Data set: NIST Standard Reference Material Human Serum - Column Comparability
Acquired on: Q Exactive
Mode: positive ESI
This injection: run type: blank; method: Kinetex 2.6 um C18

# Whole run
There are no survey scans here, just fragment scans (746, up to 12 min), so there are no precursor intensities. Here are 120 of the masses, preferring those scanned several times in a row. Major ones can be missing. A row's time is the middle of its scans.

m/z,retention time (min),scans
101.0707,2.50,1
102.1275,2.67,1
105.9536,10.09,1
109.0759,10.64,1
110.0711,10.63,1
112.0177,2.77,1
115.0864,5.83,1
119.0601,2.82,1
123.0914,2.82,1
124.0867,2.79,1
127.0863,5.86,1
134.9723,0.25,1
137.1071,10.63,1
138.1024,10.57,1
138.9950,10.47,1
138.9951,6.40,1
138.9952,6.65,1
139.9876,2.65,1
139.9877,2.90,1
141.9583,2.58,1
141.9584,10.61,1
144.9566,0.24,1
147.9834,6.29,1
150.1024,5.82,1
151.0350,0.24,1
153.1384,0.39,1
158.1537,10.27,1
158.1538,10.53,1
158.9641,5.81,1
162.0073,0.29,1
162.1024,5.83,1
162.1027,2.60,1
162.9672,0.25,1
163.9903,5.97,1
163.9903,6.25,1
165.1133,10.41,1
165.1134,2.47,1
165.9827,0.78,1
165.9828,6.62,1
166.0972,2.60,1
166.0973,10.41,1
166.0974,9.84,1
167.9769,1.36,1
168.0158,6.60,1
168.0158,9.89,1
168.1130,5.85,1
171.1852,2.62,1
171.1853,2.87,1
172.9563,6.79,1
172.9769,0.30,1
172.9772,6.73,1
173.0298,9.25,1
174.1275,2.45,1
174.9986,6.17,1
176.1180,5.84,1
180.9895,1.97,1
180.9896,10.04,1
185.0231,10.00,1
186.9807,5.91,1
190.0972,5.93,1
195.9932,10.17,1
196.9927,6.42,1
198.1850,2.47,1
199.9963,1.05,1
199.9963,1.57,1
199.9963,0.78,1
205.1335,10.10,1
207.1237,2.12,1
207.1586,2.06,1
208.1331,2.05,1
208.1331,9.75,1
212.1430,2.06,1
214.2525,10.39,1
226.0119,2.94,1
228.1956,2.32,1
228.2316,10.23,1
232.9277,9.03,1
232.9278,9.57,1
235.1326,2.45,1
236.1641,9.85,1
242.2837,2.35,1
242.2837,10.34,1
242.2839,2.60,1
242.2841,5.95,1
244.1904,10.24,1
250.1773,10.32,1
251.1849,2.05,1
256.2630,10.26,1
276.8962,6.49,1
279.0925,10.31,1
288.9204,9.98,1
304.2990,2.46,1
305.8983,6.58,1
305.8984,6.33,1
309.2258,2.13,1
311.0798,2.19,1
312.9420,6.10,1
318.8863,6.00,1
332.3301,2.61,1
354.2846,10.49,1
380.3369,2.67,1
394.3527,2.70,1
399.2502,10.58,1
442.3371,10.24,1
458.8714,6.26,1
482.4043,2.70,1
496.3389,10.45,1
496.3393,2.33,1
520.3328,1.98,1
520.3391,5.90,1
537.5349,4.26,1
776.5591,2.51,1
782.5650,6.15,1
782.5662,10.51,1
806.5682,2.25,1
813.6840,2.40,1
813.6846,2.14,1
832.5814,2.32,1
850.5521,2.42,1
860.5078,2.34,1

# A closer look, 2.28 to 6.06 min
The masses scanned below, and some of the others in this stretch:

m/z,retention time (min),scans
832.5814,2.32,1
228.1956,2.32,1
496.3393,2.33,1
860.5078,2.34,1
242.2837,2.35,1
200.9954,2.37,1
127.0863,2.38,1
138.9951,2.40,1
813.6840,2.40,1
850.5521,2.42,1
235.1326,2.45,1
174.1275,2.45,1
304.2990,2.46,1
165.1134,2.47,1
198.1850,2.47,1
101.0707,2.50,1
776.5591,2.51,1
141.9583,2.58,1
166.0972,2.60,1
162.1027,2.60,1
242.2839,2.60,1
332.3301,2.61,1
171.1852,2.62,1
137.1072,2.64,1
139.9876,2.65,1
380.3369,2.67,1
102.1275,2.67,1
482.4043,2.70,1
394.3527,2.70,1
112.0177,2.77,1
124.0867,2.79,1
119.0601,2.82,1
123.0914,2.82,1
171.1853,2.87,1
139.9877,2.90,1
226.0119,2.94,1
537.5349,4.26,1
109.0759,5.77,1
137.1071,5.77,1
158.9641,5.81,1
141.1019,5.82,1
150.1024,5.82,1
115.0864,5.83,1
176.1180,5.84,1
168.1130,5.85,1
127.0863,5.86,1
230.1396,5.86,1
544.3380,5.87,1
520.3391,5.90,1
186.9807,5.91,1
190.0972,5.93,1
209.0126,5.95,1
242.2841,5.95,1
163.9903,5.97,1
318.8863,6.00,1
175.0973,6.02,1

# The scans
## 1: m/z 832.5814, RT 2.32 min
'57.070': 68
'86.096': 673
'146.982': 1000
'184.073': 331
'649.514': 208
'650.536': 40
Likely formula C46H84NO8P ([M+Na]+, ion C46H84NNaO8P+). Class: Glycerophospholipids.
Peaks: 57.070: C4H9+; 86.096: C5H12N+; 146.982: C2H5NaO4P+

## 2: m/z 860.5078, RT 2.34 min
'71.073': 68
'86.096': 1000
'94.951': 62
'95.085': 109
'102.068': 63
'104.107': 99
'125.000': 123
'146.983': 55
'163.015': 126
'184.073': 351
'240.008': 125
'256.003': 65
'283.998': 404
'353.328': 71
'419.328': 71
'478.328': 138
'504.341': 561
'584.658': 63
Formula: undetermined. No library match.

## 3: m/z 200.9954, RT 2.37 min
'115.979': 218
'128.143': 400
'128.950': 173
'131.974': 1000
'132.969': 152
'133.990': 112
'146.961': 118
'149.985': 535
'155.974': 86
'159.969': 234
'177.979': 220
Reads as inorganic or metal-containing ion.

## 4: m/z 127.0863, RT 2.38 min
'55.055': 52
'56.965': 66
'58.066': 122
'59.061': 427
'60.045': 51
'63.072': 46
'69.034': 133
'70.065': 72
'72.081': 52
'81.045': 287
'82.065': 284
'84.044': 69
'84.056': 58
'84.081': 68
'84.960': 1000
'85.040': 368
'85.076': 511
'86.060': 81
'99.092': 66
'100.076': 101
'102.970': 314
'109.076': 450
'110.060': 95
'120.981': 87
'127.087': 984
Likely formula C6H10N2O ([M+H]+, ion C6H11N2O+).
Peaks: 55.055: C4H7+ loss of C2H4N2O; 58.066: C3H8N+ loss of C3H3NO; 59.061: C2H7N2+ loss of C4H4O; 60.045: C2H6NO+ loss of C4H5N; 69.034: C4H5O+ loss of C2H6N2; 70.065: C4H8N+ loss of C2H3NO; 72.081: C4H10N+ loss of C2HNO; 81.045: C4H5N2+ loss of C2H6O; 82.065: C5H8N+ loss of CH3NO; 84.044: C4H6NO+ loss of C2H5N; 84.081: C5H10N+ loss of HNCO; 85.040: C3H5N2O+ loss of C3H6; 85.076: C4H9N2+ loss of C2H2O; 86.060: C4H8NO+ loss of C2H3N; 99.092: C5H11N2+ loss of CO; 100.076: C5H10NO+ loss of HCN; 109.076: C6H9N2+ loss of H2O; 110.060: C6H8NO+ loss of NH3; 127.087: C6H11N2O+ precursor
Possible structures for C6H10N2O [M+H]+ (probability): 2,4-dimethyl-4,5-dihydro-1H-pyrimidin-6-one, CC1=NC(C)CC(=O)N1: 14%; CC=CC(=O)NC(C)=N (in silico): 3%; something else: 83%

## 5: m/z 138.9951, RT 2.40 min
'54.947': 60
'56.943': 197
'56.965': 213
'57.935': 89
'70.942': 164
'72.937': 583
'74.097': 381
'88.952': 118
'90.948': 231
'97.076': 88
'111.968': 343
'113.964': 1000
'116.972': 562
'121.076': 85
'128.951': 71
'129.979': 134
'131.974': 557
Reads as inorganic or metal-containing ion.

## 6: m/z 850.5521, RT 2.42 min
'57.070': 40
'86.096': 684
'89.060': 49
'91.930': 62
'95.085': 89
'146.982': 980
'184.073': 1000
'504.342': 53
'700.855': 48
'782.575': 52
Formula: undetermined. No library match.

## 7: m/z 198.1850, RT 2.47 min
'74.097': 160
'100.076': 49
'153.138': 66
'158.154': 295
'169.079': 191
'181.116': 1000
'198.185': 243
Likely formula C12H23NO ([M+H]+, ion C12H24NO+). Much of the strong signal is not assigned to this ion.

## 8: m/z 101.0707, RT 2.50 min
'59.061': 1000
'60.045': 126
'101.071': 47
Likely formula C4H8N2O ([M+H]+, ion C4H9N2O+). Class: Carboxylic acids and derivatives.
Peaks: 59.061: C2H7N2+ loss of C2H2O; 60.045: C2H6NO+ loss of C2H3N; 101.071: C4H9N2O+ precursor
Possible structures for C4H8N2O [M+H]+ (probability): N-(1-aminoethylidene)acetamide, CC(=O)N=C(C)N: 20%; N-(methyliminomethyl)acetamide, CN=CNC(C)=O: 5%; something else: 75%

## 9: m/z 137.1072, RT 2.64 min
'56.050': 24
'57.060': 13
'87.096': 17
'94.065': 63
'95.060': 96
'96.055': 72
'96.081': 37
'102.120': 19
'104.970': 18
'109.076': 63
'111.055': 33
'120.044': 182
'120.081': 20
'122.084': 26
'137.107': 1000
Ion formula C8H13N2+; adduct and structure open.
Peaks: 56.050: C3H6N+ loss of C5H7N; 94.065: C6H8N+ loss of C2H5N; 95.060: C5H7N2+ loss of C3H6; 96.081: C6H10N+ loss of C2H3N; 109.076: C6H9N2+ loss of C2H4; 120.081: C8H10N+ loss of NH3; 122.084: C7H10N2+•; 137.107: C8H13N2+ precursor

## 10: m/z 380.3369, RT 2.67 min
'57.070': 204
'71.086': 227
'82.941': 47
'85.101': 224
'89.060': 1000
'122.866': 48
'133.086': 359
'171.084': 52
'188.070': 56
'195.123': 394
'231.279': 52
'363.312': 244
Likely 3,6,9,12-Tetraoxatetracosan-1-ol, CCCCCCCCCCCCOCCOCCOCCOCCO or a close isomer (C20H42O5, [M+NH4]+). Class: Organooxygen compounds.
Peaks: 57.070: C4H9+; 71.086: C5H11+; 85.101: C6H13+; 195.123: C8H19O5+ loss of C12H27N; 363.312: C20H43O5+ loss of NH3

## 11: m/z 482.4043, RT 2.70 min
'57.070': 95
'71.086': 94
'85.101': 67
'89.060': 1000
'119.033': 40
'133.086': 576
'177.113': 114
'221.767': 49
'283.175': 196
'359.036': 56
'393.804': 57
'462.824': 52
Likely formula C25H52O7 ([M+NH4]+, ion C25H56NO7+). Class: Organooxygen compounds.
Peaks: 57.070: C4H9+; 71.086: C5H11+; 85.101: C6H13+; 119.033: C4H7O4+; 283.175: C12H27O7+ loss of C13H29N
Possible structures for C25H52O7 [M+NH4]+ (probability): CCCCCCCCCCCCCOCCOCCOCCOCCOCCOCCO: 28%; CCCCCCCCCCCC(C)OCCOCCOCCOCCOCCOCCO (in silico): 6%; something else: 66%

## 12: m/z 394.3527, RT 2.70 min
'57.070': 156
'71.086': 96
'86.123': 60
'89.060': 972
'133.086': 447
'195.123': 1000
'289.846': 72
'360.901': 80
Likely formula C21H44O5 ([M+NH4]+, ion C21H48NO5+). Class: Organooxygen compounds.
Peaks: 57.070: C4H9+; 71.086: C5H11+; 195.123: C8H19O5+ loss of C13H29N
Possible structures for C21H44O5 [M+NH4]+ (probability): 2-[2-[2-(2-tridecoxyethoxy)ethoxy]ethoxy]ethanol, CCCCCCCCCCCCCOCCOCCOCCOCCO: 13%; 2-[2-[2-(2-tridecan-7-yloxyethoxy)ethoxy]ethoxy]ethanol, CCCCCCC(CCCCCC)OCCOCCOCCOCCO: 6%; CCCCCCCCCCCC(C)OCCOCCOCCOCCO (in silico): 4%; something else: 77%

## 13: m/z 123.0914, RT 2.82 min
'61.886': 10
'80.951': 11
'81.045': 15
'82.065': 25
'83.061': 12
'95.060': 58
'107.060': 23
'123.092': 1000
Ion formula C7H11N2+; adduct and structure open.
Peaks: 81.045: C4H5N2+ loss of C3H6; 82.065: C5H8N+ loss of C2H3N; 83.061: C4H7N2+ loss of C3H4; 95.060: C5H7N2+ loss of C2H4; 107.060: C6H7N2+ loss of CH4; 123.092: C7H11N2+ precursor

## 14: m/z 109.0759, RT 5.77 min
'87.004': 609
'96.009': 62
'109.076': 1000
Ion formula C6H9N2+; adduct and structure open. Possibly formed in the source.

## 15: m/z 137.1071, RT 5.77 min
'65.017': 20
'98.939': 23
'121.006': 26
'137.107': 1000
Likely formula C8H12N2 ([M+H]+, ion C8H13N2+).

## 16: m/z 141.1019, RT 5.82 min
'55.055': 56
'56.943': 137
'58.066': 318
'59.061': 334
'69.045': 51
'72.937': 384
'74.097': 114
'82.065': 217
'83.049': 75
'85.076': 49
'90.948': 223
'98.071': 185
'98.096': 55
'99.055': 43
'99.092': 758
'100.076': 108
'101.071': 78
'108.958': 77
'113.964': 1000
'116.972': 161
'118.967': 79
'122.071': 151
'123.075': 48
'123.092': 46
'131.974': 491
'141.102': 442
Likely formula C7H12N2O ([M+H]+, ion C7H13N2O+).

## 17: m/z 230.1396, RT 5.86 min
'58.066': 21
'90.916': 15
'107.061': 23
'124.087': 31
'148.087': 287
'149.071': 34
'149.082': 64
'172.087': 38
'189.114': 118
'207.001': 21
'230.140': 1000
Ion formula C12H16N5+; adduct and structure open. Class: Diazines.
Peaks: 58.066: C3H8N+ loss of C9H8N4; 107.061: C6H7N2+ loss of C6H9N3; 124.087: C6H10N3+ loss of C6H6N2; 148.087: C8H10N3+ loss of C4H6N2; 149.082: C7H9N4+ loss of C5H7N; 172.087: C10H10N3+ loss of C2H6N2; 189.114: C10H13N4+ loss of C2H3N; 230.140: C12H16N5+ precursor

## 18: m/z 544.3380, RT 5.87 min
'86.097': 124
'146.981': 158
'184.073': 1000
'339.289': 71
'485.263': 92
Ion formula C26H52NNaO7P+; adduct and structure open. Class: Glycerophospholipids.
Peaks: 86.097: C5H12N+; 146.981: C2H5NaO4P+; 339.289: C21H39O3+; 485.263: C23H43NaO7P+ loss of C3H9N

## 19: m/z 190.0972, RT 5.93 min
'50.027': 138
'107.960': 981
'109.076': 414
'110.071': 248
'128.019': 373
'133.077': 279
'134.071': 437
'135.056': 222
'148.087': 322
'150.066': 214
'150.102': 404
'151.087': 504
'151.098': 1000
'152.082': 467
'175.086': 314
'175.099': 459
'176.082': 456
Losses from the precursor: C2H2O to 148.087. Formula: undetermined. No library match.

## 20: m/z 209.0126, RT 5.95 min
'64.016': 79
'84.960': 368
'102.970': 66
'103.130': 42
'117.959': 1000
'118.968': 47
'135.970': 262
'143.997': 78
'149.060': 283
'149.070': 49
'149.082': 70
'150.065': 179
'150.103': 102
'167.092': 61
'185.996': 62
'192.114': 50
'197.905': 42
Reads as inorganic or metal-containing ion.

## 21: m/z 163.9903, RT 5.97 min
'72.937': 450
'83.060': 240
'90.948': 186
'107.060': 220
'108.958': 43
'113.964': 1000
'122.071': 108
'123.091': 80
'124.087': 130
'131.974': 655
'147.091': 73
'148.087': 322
Reads as inorganic or metal-containing ion.

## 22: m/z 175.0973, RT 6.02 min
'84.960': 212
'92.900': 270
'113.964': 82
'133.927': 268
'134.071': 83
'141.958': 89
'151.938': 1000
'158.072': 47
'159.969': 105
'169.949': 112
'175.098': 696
Reads as inorganic or metal-containing ion.

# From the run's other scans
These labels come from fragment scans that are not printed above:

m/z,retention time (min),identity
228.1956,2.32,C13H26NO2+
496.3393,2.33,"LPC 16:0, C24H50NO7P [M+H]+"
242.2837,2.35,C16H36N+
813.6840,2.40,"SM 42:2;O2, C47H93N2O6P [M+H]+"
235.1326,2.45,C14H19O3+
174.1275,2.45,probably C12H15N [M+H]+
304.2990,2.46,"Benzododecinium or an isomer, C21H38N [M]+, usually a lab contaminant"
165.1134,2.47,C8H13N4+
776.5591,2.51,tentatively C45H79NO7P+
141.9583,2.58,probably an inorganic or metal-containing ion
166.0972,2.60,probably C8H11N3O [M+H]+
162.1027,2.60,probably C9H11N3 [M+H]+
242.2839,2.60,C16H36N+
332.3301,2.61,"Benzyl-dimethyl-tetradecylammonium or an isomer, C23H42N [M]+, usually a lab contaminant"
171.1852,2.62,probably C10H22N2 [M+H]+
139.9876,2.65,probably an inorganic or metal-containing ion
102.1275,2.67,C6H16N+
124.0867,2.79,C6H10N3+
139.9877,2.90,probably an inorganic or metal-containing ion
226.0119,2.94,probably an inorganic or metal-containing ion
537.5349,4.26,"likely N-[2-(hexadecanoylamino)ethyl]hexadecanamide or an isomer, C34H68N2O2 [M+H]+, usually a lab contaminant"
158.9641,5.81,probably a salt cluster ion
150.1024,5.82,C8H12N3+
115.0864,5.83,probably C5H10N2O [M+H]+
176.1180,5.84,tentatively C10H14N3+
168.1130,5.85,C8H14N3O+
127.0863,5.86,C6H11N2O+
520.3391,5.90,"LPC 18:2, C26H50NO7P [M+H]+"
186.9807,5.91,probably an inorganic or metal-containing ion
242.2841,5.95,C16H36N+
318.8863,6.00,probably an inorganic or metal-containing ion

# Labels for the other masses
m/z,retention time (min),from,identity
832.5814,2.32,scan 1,probably C46H84NO8P [M+Na]+
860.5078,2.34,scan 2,unknown
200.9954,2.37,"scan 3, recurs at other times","probably an inorganic or metal-containing ion (perhaps background, or a peak's tail)"
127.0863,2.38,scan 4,probably C6H10N2O [M+H]+
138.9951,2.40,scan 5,probably an inorganic or metal-containing ion
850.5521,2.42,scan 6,unknown
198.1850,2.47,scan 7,probably C12H23NO [M+H]+ (the spectrum may be mixed)
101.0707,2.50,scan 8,probably C4H8N2O [M+H]+
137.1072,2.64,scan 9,C8H13N2+
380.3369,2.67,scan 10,"likely 3,6,9,12-Tetraoxatetracosan-1-ol or an isomer, C20H42O5 [M+NH4]+, usually a lab contaminant"
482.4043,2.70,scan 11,probably C25H52O7 [M+NH4]+
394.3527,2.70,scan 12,probably C21H44O5 [M+NH4]+
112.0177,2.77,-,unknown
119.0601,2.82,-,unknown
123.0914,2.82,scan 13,C7H11N2+
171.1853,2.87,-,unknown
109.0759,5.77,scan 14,probably C6H9N2+
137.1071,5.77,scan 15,probably C8H12N2 [M+H]+
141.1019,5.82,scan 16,probably C7H12N2O [M+H]+
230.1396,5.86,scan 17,C12H16N5+
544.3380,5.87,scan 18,C26H52NNaO7P+
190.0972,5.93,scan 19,unknown
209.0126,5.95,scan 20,probably an inorganic or metal-containing ion
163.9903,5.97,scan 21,probably an inorganic or metal-containing ion
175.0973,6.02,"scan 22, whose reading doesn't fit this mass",unknown